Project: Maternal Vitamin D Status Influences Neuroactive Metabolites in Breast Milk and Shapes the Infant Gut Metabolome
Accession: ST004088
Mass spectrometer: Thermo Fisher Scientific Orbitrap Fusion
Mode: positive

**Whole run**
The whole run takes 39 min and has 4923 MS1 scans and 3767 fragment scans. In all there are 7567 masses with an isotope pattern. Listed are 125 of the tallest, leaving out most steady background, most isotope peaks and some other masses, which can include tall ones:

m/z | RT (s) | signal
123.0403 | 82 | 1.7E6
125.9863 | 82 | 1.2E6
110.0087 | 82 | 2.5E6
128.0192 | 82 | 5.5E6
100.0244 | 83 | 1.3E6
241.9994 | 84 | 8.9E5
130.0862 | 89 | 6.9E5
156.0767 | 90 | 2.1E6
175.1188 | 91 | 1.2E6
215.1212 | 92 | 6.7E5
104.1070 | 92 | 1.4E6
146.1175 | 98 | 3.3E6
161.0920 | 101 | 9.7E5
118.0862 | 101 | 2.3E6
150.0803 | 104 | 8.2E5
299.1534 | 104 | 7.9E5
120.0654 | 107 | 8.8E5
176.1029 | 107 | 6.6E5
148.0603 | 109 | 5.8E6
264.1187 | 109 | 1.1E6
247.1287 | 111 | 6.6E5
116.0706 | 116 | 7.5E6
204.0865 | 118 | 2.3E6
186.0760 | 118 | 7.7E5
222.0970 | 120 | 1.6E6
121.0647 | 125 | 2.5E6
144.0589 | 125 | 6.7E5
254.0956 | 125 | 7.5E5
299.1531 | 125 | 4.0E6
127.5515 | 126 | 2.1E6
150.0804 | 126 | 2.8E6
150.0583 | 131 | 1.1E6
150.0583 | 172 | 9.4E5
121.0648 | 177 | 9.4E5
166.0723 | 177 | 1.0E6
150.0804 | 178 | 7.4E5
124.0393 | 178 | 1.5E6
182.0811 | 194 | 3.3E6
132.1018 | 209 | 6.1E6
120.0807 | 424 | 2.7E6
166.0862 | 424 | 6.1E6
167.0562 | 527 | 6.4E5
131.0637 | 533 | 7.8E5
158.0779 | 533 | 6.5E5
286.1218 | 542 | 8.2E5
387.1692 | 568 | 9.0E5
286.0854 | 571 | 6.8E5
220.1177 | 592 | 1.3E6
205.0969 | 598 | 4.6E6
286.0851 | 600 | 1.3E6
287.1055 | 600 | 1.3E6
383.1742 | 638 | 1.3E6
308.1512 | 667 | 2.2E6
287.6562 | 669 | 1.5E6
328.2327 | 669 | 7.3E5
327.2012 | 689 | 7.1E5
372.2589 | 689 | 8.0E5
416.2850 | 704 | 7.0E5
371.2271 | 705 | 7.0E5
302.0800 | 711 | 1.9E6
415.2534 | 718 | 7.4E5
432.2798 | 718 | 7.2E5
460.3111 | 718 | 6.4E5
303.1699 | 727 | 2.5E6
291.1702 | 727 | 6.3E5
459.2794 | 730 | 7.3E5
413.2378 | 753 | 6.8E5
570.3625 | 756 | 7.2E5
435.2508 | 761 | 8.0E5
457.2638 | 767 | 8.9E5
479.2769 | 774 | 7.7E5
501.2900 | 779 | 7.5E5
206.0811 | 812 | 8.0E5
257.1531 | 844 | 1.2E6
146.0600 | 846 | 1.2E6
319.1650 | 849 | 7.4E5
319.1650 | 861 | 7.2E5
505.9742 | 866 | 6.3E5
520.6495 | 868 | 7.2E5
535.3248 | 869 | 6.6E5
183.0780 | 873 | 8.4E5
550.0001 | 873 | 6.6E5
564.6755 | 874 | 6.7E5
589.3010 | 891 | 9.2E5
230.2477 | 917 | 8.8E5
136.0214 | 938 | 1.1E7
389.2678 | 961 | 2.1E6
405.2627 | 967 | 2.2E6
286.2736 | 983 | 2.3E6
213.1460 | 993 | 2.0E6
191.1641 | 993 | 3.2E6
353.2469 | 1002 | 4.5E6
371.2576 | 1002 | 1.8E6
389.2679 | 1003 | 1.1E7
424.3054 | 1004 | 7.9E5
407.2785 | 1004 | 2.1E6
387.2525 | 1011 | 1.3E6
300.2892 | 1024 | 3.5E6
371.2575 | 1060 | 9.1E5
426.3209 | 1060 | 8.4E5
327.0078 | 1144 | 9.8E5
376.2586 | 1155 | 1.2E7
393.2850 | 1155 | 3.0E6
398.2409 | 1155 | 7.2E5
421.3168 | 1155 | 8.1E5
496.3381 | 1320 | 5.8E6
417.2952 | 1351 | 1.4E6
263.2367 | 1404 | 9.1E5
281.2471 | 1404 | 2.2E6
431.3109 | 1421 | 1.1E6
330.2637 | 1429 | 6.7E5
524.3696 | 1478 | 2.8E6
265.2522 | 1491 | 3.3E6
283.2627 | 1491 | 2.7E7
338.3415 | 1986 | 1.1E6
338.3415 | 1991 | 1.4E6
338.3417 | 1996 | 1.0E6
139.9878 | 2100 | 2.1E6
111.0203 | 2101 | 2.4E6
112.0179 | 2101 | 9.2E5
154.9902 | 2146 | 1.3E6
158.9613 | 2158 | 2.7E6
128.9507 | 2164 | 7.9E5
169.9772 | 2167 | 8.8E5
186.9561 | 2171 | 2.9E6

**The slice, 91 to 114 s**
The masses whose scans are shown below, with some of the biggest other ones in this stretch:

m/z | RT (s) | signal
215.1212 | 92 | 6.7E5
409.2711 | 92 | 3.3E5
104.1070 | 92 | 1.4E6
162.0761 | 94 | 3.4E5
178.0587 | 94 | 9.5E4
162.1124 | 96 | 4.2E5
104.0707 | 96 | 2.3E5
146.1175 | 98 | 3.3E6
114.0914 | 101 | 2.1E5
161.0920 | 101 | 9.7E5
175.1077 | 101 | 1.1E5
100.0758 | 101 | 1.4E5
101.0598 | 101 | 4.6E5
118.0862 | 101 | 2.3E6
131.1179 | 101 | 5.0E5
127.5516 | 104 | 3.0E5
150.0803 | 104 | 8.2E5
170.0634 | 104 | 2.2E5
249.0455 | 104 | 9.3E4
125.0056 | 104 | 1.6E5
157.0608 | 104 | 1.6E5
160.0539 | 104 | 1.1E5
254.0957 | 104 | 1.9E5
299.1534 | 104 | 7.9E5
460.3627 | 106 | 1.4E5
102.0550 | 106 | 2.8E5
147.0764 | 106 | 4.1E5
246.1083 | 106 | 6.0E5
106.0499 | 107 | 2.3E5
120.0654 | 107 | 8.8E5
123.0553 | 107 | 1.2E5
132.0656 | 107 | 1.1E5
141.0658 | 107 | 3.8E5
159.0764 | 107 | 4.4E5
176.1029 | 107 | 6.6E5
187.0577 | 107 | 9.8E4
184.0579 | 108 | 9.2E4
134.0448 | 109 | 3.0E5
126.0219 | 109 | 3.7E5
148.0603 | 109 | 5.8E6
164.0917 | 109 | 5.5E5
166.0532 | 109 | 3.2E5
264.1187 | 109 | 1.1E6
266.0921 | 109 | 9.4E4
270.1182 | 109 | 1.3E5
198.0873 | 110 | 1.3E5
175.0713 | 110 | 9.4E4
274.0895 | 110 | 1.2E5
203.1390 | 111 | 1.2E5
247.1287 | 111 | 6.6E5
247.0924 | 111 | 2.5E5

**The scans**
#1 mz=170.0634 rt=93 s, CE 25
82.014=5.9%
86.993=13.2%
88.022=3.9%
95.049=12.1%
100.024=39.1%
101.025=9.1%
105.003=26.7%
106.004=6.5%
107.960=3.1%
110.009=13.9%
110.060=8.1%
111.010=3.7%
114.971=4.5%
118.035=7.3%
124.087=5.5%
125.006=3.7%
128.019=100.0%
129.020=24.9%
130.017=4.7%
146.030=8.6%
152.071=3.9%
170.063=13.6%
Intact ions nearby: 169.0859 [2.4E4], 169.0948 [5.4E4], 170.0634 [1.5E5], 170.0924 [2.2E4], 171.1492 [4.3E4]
Composition C8H12NOS+; not identified further. Possibly formed in the source. Some main peaks are unassigned, so the spectrum may be mixed.

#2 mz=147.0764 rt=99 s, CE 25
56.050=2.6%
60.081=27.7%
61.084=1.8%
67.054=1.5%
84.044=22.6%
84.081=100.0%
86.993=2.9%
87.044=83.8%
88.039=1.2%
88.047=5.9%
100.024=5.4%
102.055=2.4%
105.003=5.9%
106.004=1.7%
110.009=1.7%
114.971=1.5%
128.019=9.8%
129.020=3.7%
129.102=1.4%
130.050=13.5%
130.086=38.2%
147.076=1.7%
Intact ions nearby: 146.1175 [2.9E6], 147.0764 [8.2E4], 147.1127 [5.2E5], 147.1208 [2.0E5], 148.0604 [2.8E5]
Ion C5H11N2O3+, likely [M+H]+ of C5H10N2O3; structure open. Class: Carboxylic acids and derivatives. The spectrum may be mixed.
Possible structures for C5H10N2O3 [M+H]+ (probability):
- Glycyl-Alanine, CC(NC(=O)CN)C(=O)O 0.18
- Glutamine, NC(=O)CCC(N)C(=O)O 0.06
- other 0.76
Fragment ions:
- m/z 60.081 C3H10N+ loss of C2HNO3
- m/z 84.044 C4H6NO+ loss of CH5NO2
- m/z 87.044 C4H7O2+ loss of CH4N2O
- m/z 130.050 C5H8NO3+ loss of NH3
- m/z 147.076 C5H11N2O3+ precursor

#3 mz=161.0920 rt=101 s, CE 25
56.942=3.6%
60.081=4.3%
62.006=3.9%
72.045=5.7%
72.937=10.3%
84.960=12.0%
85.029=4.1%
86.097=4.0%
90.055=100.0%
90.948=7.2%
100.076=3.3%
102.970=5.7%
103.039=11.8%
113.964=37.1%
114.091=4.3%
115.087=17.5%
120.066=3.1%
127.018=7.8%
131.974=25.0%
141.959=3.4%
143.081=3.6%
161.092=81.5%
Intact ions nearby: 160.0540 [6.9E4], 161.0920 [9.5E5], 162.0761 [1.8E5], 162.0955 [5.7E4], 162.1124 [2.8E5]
Ion C6H13N2O3+, likely [M+H]+ of C6H12N2O3; structure open.
Possible structures for C6H12N2O3 [M+H]+ (probability):
- alanyl-L-alanine, CC(N)C(=O)NC(C)C(=O)O 0.33
- other 0.67
Fragment ions:
- m/z 60.081 C3H10N+
- m/z 72.045 C3H6NO+ loss of C3H7NO2
- m/z 85.029 C4H5O2+ loss of C2H8N2O
- m/z 86.097 C5H12N+ loss of CHNO3
- m/z 90.055 C3H8NO2+ loss of C3H5NO
- m/z 103.039 C4H7O3+ loss of C2H6N2
- m/z 115.087 C5H11N2O+ loss of CH2O2
- m/z 161.092 C6H13N2O3+ precursor

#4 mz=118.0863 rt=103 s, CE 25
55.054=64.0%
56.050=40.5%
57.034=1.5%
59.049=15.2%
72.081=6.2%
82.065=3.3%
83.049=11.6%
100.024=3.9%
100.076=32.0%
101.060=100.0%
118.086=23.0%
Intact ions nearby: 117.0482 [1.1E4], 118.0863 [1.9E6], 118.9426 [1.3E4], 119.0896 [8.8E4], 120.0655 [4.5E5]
Level 3: C5H11NO2 | [M+H]+ | 5-aminopentanoate or isomer | NCCCCC(=O)O The spectrum does not separate it from 3-Amino-2,2-dimethylpropanoic acid (CC(C)(CN)C(=O)O). Compound class: Organic acids and derivatives / Carboxylic acids and derivatives.
Fragment ions:
- m/z 55.054 C4H7+ loss of CH5NO2
- m/z 56.050 C3H6N+ loss of C2H6O2
- m/z 57.034 C3H5O+ loss of C2H7NO
- m/z 59.049 C3H7O+ loss of C2H5NO
- m/z 72.081 C4H10N+ loss of CH2O2
- m/z 82.065 C5H8N+ loss of 2 H2O
- m/z 83.049 C5H7O+ loss of H2O + NH3
- m/z 100.076 C5H10NO+ loss of H2O
- m/z 101.060 C5H9O2+ loss of NH3
- m/z 118.086 C5H12NO2+ precursor

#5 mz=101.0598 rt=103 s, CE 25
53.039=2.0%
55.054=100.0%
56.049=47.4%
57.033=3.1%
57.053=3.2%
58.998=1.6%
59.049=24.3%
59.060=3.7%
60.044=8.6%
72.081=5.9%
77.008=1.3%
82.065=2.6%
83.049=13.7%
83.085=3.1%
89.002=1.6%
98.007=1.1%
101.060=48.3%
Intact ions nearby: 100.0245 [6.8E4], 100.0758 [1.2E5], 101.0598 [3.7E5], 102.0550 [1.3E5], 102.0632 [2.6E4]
Comes out with scan 4, and the two masses fit one molecule, C5H11NO2, as [M+H]+ there and [M+H-NH3]+ here. The ion is then C5H9O2+.
Fragment ions:
- m/z 55.054 C4H7+ loss of CH2O2
- m/z 59.049 C3H7O+ loss of C2H2O
- m/z 83.049 C5H7O+ loss of H2O
- m/z 101.060 C5H9O2+ precursor

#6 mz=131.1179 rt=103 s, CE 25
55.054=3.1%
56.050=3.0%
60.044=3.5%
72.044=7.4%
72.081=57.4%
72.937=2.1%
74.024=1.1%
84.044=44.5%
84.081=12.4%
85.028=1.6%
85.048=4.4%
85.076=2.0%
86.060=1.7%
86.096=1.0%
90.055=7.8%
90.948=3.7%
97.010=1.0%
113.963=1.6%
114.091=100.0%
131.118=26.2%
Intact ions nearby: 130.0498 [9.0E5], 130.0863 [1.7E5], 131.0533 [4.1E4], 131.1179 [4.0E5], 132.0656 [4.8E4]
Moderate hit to N-acetylputrescine, CC(=O)NCCCCN; C6H14N2O as [M+H]+. The formula is firmer than the structure. Compound class: Organic acids and derivatives / Carboximidic acids and derivatives.
Fragment ions:
- m/z 55.054 C4H7+ loss of C2H8N2O
- m/z 60.044 C2H6NO+ loss of C4H9N
- m/z 72.044 C3H6NO+ loss of C3H9N
- m/z 72.081 C4H10N+ loss of C2H5NO
- m/z 84.081 C5H10N+ loss of CH5NO
- m/z 86.096 C5H12N+ loss of CH3NO
- m/z 114.091 C6H12NO+ loss of NH3
- m/z 131.118 C6H15N2O+ precursor

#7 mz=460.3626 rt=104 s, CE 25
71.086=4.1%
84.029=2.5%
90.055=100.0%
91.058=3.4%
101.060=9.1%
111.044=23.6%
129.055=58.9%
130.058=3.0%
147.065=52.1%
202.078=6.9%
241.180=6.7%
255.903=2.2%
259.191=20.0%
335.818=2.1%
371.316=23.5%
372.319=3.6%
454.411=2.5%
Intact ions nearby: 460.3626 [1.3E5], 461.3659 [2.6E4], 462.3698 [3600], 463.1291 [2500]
Precursor ion composition C25H50NO6+; no structure assigned.
Fragment ions:
- m/z 71.086 C5H11+
- m/z 101.060 C5H9O2+
- m/z 111.044 C6H7O2+
- m/z 129.055 C6H9O3+
- m/z 147.065 C6H11O4+
- m/z 241.180 C14H25O3+
- m/z 259.191 C14H27O4+
- m/z 371.316 C22H43O4+ loss of C3H7NO2

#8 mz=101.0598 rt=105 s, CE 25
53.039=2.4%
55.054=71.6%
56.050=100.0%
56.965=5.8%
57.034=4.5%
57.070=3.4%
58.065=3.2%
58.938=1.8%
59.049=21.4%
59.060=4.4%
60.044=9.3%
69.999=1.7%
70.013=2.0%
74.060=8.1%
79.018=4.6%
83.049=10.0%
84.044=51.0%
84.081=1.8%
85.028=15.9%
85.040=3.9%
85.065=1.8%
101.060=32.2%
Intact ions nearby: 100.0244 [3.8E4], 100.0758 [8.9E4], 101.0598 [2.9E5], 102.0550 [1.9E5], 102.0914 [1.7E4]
Appears at about the same time as scan 4, and together they fit one molecule, C5H11NO2, as [M+H]+ there and [M+H-NH3]+ here. So this ion is probably C5H9O2+.

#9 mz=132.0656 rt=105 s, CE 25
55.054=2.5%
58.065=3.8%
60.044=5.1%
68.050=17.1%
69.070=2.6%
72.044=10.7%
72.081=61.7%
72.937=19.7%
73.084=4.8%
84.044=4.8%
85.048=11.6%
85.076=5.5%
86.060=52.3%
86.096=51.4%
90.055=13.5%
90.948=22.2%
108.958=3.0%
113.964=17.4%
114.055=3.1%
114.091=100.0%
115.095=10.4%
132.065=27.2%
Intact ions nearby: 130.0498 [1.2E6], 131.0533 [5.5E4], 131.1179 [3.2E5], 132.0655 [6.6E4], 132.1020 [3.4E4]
Ion formula probably C5H10NO3+. Some main peaks are unassigned, so the spectrum may be mixed. The spectrum may be mixed.

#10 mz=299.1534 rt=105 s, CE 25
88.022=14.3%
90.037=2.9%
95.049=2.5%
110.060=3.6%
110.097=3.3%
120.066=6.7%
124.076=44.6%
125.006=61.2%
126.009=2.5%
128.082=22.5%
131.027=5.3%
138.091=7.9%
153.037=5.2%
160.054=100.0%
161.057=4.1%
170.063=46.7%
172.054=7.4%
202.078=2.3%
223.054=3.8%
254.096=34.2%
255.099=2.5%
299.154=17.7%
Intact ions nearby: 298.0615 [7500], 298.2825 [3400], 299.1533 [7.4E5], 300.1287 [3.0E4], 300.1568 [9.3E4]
Ion C13H23N4O2S+, likely [M+H]+ of C13H22N4O2S; structure open. Class: Organonitrogen compounds.
Fragment ions:
- m/z 88.022 C3H6NS+
- m/z 124.076 C7H10NO+
- m/z 125.006 C6H5OS+
- m/z 128.082 C5H10N3O+
- m/z 131.027 C4H7N2OS+
- m/z 138.091 C8H12NO+
- m/z 153.037 C8H9OS+
- m/z 160.054 C5H10N3OS+
- m/z 170.063 C8H12NOS+
- m/z 172.054 C6H10N3OS+
- m/z 254.096 C11H16N3O2S+ loss of C2H7N
- m/z 299.154 C13H23N4O2S+ precursor

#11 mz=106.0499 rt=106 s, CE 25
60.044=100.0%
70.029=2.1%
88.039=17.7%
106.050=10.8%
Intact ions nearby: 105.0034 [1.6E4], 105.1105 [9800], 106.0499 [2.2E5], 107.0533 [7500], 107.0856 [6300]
[M+H]+ of C3H7NO3: SERINE, NC(CO)C(=O)O. Class: Carboxylic acids and derivatives.
Possible structures for C3H7NO3 [M+H]+ (probability):
- SERINE, NC(CO)C(=O)O 0.92
- other 0.08
Fragment ions:
- m/z 60.044 C2H6NO+ loss of CH2O2
- m/z 88.039 C3H6NO2+ loss of H2O
- m/z 106.050 C3H8NO3+ precursor

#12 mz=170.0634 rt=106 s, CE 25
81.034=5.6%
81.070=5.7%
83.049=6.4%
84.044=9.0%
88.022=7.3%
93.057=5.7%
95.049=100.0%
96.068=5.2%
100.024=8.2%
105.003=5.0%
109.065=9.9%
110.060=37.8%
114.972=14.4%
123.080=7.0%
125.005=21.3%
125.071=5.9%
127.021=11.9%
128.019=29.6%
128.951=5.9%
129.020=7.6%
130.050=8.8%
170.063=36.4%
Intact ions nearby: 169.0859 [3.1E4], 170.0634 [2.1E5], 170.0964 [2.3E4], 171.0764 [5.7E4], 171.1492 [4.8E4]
Appears at about the same time as scan 10, whose fragments include this mass, so it may be a piece formed before the scan. From this scan alone: Ion formula probably C8H12NOS+. This spectrum alone may not be enough to confirm it.
Possible structures for C8H11NOS [M+H]+ (probability):
- 2-(5-methylfuran-2-yl)-1,3-thiazolidine, Cc1ccc(C2NCCS2)o1 0.21
- other 0.79
Fragment ions:
- m/z 81.034 C5H5O+ loss of C3H7NS
- m/z 81.070 C6H9+ loss of C2H3NOS
- m/z 83.049 C5H7O+ loss of C3H5NS
- m/z 84.044 C4H6NO+ loss of C4H6S
- m/z 88.022 C3H6NS+ loss of C5H6O
- m/z 95.049 C6H7O+ loss of C2H5NS
- m/z 109.065 C7H9O+ loss of CH3NS
- m/z 110.060 C6H8NO+ loss of C2H4S
- m/z 123.080 C8H11O+ loss of HNS
- m/z 125.005 C6H5OS+ loss of C2H7N
- m/z 127.021 C6H7OS+ loss of C2H5N
- m/z 170.063 C8H12NOS+ precursor

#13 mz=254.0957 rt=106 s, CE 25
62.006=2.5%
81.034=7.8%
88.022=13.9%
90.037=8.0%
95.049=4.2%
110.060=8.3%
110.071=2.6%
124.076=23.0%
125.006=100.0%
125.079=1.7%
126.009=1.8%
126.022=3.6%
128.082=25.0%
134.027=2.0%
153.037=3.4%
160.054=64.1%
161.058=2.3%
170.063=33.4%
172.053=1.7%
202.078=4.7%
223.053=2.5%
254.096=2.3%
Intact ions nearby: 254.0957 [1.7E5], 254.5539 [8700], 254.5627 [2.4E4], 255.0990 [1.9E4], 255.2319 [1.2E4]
Appears at about the same time as scan 10, which has this ion among its fragments, so it may be a piece formed before the scan. Without that clue: Ion formula probably C11H16N3O2S+.
Fragment ions:
- m/z 81.034 C5H5O+
- m/z 88.022 C3H6NS+
- m/z 90.037 C3H8NS+
- m/z 95.049 C6H7O+
- m/z 110.060 C6H8NO+
- m/z 124.076 C7H10NO+
- m/z 125.006 C6H5OS+
- m/z 128.082 C5H10N3O+
- m/z 160.054 C5H10N3OS+ loss of C6H6O
- m/z 170.063 C8H12NOS+ loss of C3H4N2O
- m/z 254.096 C11H16N3O2S+ precursor

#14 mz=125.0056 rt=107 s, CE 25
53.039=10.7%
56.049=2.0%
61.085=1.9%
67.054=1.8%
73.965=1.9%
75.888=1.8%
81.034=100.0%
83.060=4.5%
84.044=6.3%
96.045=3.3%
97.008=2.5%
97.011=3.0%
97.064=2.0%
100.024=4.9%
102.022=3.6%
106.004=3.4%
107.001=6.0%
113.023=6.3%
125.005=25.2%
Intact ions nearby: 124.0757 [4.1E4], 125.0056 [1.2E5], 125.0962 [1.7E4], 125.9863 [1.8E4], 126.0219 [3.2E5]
Appears at about the same time as scan 10, whose fragments include this mass, so it may be a piece formed before the scan. From this scan alone: Ranked ion formulas (unconfirmed): C6H5OS+ 0.71. Under C6H5OS+: fragment formulas: 81.034 C5H5O+, 53.039 C4H5+.

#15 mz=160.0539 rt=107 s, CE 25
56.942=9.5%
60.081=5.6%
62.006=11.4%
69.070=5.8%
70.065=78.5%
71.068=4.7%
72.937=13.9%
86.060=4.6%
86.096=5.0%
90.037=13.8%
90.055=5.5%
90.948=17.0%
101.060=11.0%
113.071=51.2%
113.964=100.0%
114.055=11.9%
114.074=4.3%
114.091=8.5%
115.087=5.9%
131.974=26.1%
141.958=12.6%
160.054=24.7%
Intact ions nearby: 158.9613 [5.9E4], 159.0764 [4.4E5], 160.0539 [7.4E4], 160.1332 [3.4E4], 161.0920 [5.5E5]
Comes out with scan 10, which has this ion among its fragments, so it may be a piece formed before the scan. From this scan alone: Small ions: 113.071 C5H9N2O+, 101.060 C5H9O2+, 70.065 C4H8N+, 69.070 C5H9+, 60.081 C3H10N+. Commonly read as 70.065 (proline immonium), though other structures fit. The spectrum may be mixed.

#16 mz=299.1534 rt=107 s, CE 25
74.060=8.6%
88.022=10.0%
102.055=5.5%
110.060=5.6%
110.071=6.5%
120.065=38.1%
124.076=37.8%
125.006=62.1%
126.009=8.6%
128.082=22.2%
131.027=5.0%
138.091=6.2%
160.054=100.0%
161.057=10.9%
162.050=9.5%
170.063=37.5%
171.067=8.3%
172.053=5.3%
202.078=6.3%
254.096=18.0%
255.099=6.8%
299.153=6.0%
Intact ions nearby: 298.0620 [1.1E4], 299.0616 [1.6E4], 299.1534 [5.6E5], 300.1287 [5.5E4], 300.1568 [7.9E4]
Ion C13H23N4O2S+, likely [M+H]+ of C13H22N4O2S; structure open. Class: Organonitrogen compounds.
Fragment ions:
- m/z 74.060 C3H8NO+
- m/z 88.022 C3H6NS+
- m/z 102.055 C4H8NO2+
- m/z 110.060 C6H8NO+
- m/z 110.071 C5H8N3+
- m/z 124.076 C7H10NO+
- m/z 125.006 C6H5OS+
- m/z 128.082 C5H10N3O+
- m/z 131.027 C4H7N2OS+
- m/z 138.091 C8H12NO+
- m/z 160.054 C5H10N3OS+
- m/z 170.063 C8H12NOS+
- m/z 172.053 C6H10N3OS+
- m/z 254.096 C11H16N3O2S+ loss of C2H7N
- m/z 299.153 C13H23N4O2S+ precursor

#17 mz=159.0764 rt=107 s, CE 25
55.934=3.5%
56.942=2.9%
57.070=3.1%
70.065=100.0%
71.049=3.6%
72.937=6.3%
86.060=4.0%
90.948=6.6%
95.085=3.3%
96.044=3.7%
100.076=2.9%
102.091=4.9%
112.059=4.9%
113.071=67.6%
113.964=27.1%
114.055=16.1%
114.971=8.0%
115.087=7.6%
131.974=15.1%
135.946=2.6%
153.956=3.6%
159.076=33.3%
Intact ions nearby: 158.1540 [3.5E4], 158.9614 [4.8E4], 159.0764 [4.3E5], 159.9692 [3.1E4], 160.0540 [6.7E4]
Composition C6H11N2O3+; not identified further. Class: Carboxylic acids and derivatives.
Fragment ions:
- m/z 70.065 C4H8N+ loss of C2H3NO3
- m/z 86.060 C4H8NO+ loss of C2H3NO2
- m/z 113.071 C5H9N2O+ loss of CH2O2
- m/z 114.055 C5H8NO2+ loss of CH3NO
- m/z 115.087 C5H11N2O+ loss of CO2
- m/z 159.076 C6H11N2O3+ precursor

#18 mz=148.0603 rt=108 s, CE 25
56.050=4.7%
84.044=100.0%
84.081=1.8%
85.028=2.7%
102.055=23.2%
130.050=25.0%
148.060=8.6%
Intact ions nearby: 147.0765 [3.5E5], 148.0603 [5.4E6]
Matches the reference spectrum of glutamic acid. Formula C5H9NO4, ion [M+H]+, structure O=C(O)C(N)CCC(=O)O. Isomers are not excluded. Class: Organic acids and derivatives / Carboxylic acids and derivatives.
Fragment ions:
- m/z 56.050 C3H6N+ loss of C2H4O4
- m/z 84.044 C4H6NO+ loss of CH2O2 + H2O
- m/z 85.028 C4H5O2+ loss of CH5NO2
- m/z 102.055 C4H8NO2+ loss of CH2O2
- m/z 130.050 C5H8NO3+ loss of H2O
- m/z 148.060 C5H10NO4+ precursor

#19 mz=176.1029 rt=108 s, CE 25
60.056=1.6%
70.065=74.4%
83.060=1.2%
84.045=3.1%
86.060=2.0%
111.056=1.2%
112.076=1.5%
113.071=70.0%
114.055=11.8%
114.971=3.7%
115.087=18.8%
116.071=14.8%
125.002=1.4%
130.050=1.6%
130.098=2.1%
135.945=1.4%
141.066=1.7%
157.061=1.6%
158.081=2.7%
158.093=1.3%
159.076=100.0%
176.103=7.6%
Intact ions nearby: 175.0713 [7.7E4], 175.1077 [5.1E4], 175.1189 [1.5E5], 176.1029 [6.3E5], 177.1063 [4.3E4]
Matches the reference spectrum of Citrulline. Formula C6H13N3O3, ion [M+H]+, structure N=C(O)NCCCC(N)C(=O)O. Stereochemistry is not determined. Compound class: Carboxylic acids and derivatives.
Fragment ions:
- m/z 70.065 C4H8N+
- m/z 86.060 C4H8NO+ loss of C2H6N2O2
- m/z 113.071 C5H9N2O+ loss of CH5NO2
- m/z 114.055 C5H8NO2+ loss of CH6N2O
- m/z 115.087 C5H11N2O+ loss of CH3NO2
- m/z 116.071 C5H10NO2+ from *CCCC(N)C(=O)O
- m/z 130.098 C5H12N3O+ loss of CH2O2
- m/z 141.066 C6H9N2O2+ loss of H2O + NH3
- m/z 159.076 C6H11N2O3+ loss of NH3
- m/z 176.103 C6H14N3O3+ precursor

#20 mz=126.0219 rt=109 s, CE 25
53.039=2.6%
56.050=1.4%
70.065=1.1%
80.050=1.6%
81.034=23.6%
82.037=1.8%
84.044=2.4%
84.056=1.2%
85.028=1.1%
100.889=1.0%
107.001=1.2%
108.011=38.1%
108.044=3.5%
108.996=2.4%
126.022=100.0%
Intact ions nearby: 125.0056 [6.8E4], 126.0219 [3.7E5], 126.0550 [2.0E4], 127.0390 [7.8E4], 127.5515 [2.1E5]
[M+H]+ of C2H7NO3S, probably Taurine, NCCS(=O)(=O)O. Class: Organic sulfonic acids and derivatives.
Possible structures for C2H7NO3S [M+H]+ (probability):
- Taurine, NCCS(=O)(=O)O 0.90
- other 0.10
Fragment ions:
- m/z 108.011 C2H6NO2S+ loss of H2O
- m/z 108.996 C2H5O3S+ loss of NH3
- m/z 126.022 C2H8NO3S+ precursor

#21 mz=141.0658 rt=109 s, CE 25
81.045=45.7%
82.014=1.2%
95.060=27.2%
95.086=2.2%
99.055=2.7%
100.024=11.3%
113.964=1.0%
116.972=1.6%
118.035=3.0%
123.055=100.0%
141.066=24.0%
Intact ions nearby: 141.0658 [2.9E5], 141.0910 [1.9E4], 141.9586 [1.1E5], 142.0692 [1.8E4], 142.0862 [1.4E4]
[M+H]+ of C6H8N2O2; best candidate, uncertain: imidazole propionate, O=C(O)CCc1c[nH]cn1. Class: Azoles.
Possible structures for C6H8N2O2 [M+H]+ (probability):
- imidazole propionate, O=C(O)CCc1c[nH]cn1 0.53
- 2-(1,2-dihydropyrazin-2-yl)acetic acid, O=C(O)CC1C=NC=CN1 0.05
- other 0.42
Fragment ions:
- m/z 81.045 C4H5N2+ loss of C2H4O2
- m/z 95.060 C5H7N2+ loss of CH2O2
- m/z 123.055 C6H7N2O+ loss of H2O
- m/z 141.066 C6H9N2O2+ precursor

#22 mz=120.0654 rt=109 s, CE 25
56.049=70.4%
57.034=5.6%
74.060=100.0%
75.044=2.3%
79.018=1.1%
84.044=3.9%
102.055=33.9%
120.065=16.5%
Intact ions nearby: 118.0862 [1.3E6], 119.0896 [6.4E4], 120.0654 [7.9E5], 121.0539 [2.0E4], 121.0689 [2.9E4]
Composition C4H10NO3+; not identified further. Class: Carboxylic acids and derivatives.
Fragment ions:
- m/z 56.049 C3H6N+ loss of CH2O2 + H2O
- m/z 57.034 C3H5O+ loss of CH5NO2
- m/z 74.060 C3H8NO+ loss of CH2O2
- m/z 102.055 C4H8NO2+ loss of H2O
- m/z 120.065 C4H10NO3+ precursor

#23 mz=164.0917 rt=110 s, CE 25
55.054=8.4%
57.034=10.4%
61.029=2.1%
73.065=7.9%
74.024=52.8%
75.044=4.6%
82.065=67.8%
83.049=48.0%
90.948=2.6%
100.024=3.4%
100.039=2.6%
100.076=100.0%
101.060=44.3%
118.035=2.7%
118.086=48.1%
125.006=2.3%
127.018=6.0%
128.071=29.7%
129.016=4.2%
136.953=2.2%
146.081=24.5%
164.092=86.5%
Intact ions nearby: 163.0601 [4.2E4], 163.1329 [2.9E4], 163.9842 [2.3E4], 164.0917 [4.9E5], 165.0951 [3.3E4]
Ion C6H14NO4+, likely [M+H]+ of C6H13NO4; structure open. Class: Carboxylic acids and derivatives.
Fragment ions:
- m/z 55.054 C4H7+
- m/z 57.034 C3H5O+
- m/z 73.065 C4H9O+ loss of C2H5NO3
- m/z 74.024 C2H4NO2+ loss of C4H10O2
- m/z 75.044 C3H7O2+ loss of C3H7NO2
- m/z 82.065 C5H8N+
- m/z 83.049 C5H7O+
- m/z 100.076 C5H10NO+ loss of CH2O2 + H2O
- m/z 101.060 C5H9O2+ loss of CH5NO2
- m/z 118.086 C5H12NO2+ loss of CH2O2
- m/z 128.071 C6H10NO2+ loss of 2 H2O
- m/z 146.081 C6H12NO3+ loss of H2O
- m/z 164.092 C6H14NO4+ precursor

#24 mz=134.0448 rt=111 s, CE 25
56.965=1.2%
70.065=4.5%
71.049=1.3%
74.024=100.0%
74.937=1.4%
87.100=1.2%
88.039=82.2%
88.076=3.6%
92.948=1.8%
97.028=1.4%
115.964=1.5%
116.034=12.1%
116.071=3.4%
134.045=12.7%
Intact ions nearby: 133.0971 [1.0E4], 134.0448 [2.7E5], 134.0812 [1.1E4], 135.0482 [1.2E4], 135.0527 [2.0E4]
Composition C4H8NO4+; not identified further. Class: Carboxylic acids and derivatives.
Fragment ions:
- m/z 74.024 C2H4NO2+ loss of C2H4O2
- m/z 88.039 C3H6NO2+ loss of CH2O2
- m/z 116.034 C4H6NO3+ loss of H2O
- m/z 134.045 C4H8NO4+ precursor

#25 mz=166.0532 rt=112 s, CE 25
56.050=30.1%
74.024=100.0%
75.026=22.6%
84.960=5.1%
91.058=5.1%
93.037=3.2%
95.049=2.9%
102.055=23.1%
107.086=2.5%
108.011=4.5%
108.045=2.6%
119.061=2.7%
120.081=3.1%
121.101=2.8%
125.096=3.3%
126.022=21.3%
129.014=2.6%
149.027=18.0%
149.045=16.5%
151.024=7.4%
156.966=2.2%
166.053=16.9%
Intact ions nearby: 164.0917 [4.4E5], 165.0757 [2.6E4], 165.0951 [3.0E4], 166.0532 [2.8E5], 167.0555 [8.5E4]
Formula C5H11NO3S, ion [M+H]+. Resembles Methionine sulfoxide (C[S+]([O-])CCC(N)C(=O)O) but not peak for peak; possibly an isomer. Compound class: Organic acids and derivatives / Carboxylic acids and derivatives.
Fragment ions:
- m/z 56.050 C3H6N+
- m/z 74.024 C2H4NO2+ loss of C3H8OS
- m/z 102.055 C4H8NO2+ loss of CH4OS
- m/z 149.027 C5H9O3S+ loss of NH3
- m/z 166.053 C5H12NO3S+ precursor

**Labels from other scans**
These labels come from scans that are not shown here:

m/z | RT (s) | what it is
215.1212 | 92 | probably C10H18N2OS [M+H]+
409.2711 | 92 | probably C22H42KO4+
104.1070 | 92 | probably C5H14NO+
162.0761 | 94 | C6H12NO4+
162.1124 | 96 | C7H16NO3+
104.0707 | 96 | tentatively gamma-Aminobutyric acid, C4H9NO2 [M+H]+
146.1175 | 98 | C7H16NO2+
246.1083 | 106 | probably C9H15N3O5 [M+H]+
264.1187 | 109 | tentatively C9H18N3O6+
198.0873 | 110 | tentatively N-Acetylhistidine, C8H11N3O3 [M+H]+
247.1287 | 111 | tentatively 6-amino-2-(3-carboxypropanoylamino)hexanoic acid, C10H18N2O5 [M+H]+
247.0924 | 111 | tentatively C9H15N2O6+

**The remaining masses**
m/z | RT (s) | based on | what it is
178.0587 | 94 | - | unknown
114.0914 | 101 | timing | probably [M+H-NH3]+ of the molecule that gives 131.1179 (tentatively N-acetylputrescine or an isomer)
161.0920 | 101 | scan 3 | probably C6H12N2O3 [M+H]+
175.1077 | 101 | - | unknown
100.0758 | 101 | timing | probably [M+H-H2O]+ of the molecule that gives 118.0862 (tentatively 5-aminopentanoate or an isomer)
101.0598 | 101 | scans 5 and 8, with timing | probably [M+H-NH3]+ of the molecule that gives 118.0862 (tentatively 5-aminopentanoate or an isomer)
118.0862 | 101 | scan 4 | tentatively 5-aminopentanoate or an isomer, C5H11NO2 [M+H]+
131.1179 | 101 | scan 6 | tentatively N-acetylputrescine or an isomer, C6H14N2O [M+H]+
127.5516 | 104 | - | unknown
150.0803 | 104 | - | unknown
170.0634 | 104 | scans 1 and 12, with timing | C8H12NOS+, probably an in-source fragment of the molecule that gives 299.1534 (C13H22N4O2S)
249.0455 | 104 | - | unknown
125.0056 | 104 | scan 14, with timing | probably an in-source fragment of the molecule that gives 299.1534 (C13H22N4O2S)
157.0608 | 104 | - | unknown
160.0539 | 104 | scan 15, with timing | probably an in-source fragment of the molecule that gives 299.1534 (C13H22N4O2S)
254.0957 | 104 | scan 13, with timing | C11H16N3O2S+, probably an in-source fragment of the molecule that gives 299.1534 (C13H22N4O2S)
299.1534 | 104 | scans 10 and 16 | probably C13H22N4O2S [M+H]+
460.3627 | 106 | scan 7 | C25H50NO6+
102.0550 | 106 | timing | probably an in-source fragment of the molecule that gives 148.0603 (putatively glutamic acid)
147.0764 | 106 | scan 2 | probably C5H10N2O3 [M+H]+ (the spectrum may be mixed)
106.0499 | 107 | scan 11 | SERINE, C3H7NO3 [M+H]+
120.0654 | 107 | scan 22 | C4H10NO3+
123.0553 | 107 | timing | probably [M+H-H2O]+ of the molecule that gives 141.0658 (tentatively imidazole propionate)
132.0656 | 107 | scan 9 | tentatively C5H10NO3+ (the spectrum may be mixed)
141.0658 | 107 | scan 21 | tentatively imidazole propionate, C6H8N2O2 [M+H]+
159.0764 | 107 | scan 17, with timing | probably [M+H-NH3]+ of the molecule that gives 176.1029 (putatively Citrulline)
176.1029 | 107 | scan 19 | putatively Citrulline, C6H13N3O3 [M+H]+
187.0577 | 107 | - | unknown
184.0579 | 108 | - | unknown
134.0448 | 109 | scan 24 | C4H8NO4+
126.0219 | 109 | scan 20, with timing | likely Taurine, C2H7NO3S [M+H]+, though it may just be an in-source fragment of the molecule that gives 166.0532 (tentatively Methionine sulfoxide or an isomer)
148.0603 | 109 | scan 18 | putatively glutamic acid, C5H9NO4 [M+H]+
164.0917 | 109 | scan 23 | probably C6H13NO4 [M+H]+
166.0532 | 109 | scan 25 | tentatively Methionine sulfoxide or an isomer, C5H11NO3S [M+H]+
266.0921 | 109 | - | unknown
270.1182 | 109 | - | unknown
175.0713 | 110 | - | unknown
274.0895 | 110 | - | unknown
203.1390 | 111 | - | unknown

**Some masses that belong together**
- At 101 s, 3 masses probably come from one molecule, tentatively 5-aminopentanoate or an isomer (C5H11NO2): 118.0862 [M+H]+, 100.0758 [M+H-H2O]+ and 101.0598 [M+H-NH3]+.
- At 101 s, 2 masses probably come from one molecule, tentatively N-acetylputrescine or an isomer (C6H14N2O): 131.1179 [M+H]+ and 114.0914 [M+H-NH3]+.
- At 104 s, 5 masses probably come from one molecule, C13H22N4O2S: 299.1534 [M+H]+, 125.0056 fragment, 160.0539 fragment, 170.0634 fragment and 254.0957 fragment.
- At 107 s, 2 masses probably come from one molecule, putatively Citrulline (C6H13N3O3): 176.1029 [M+H]+ and 159.0764 [M+H-NH3]+.
- At 107 s, 2 masses probably come from one molecule, tentatively imidazole propionate (C6H8N2O2): 141.0658 [M+H]+ and 123.0553 [M+H-H2O]+.
- At 109 s, 2 masses probably come from one molecule, putatively glutamic acid (C5H9NO4): 148.0603 [M+H]+ and 102.0550 fragment.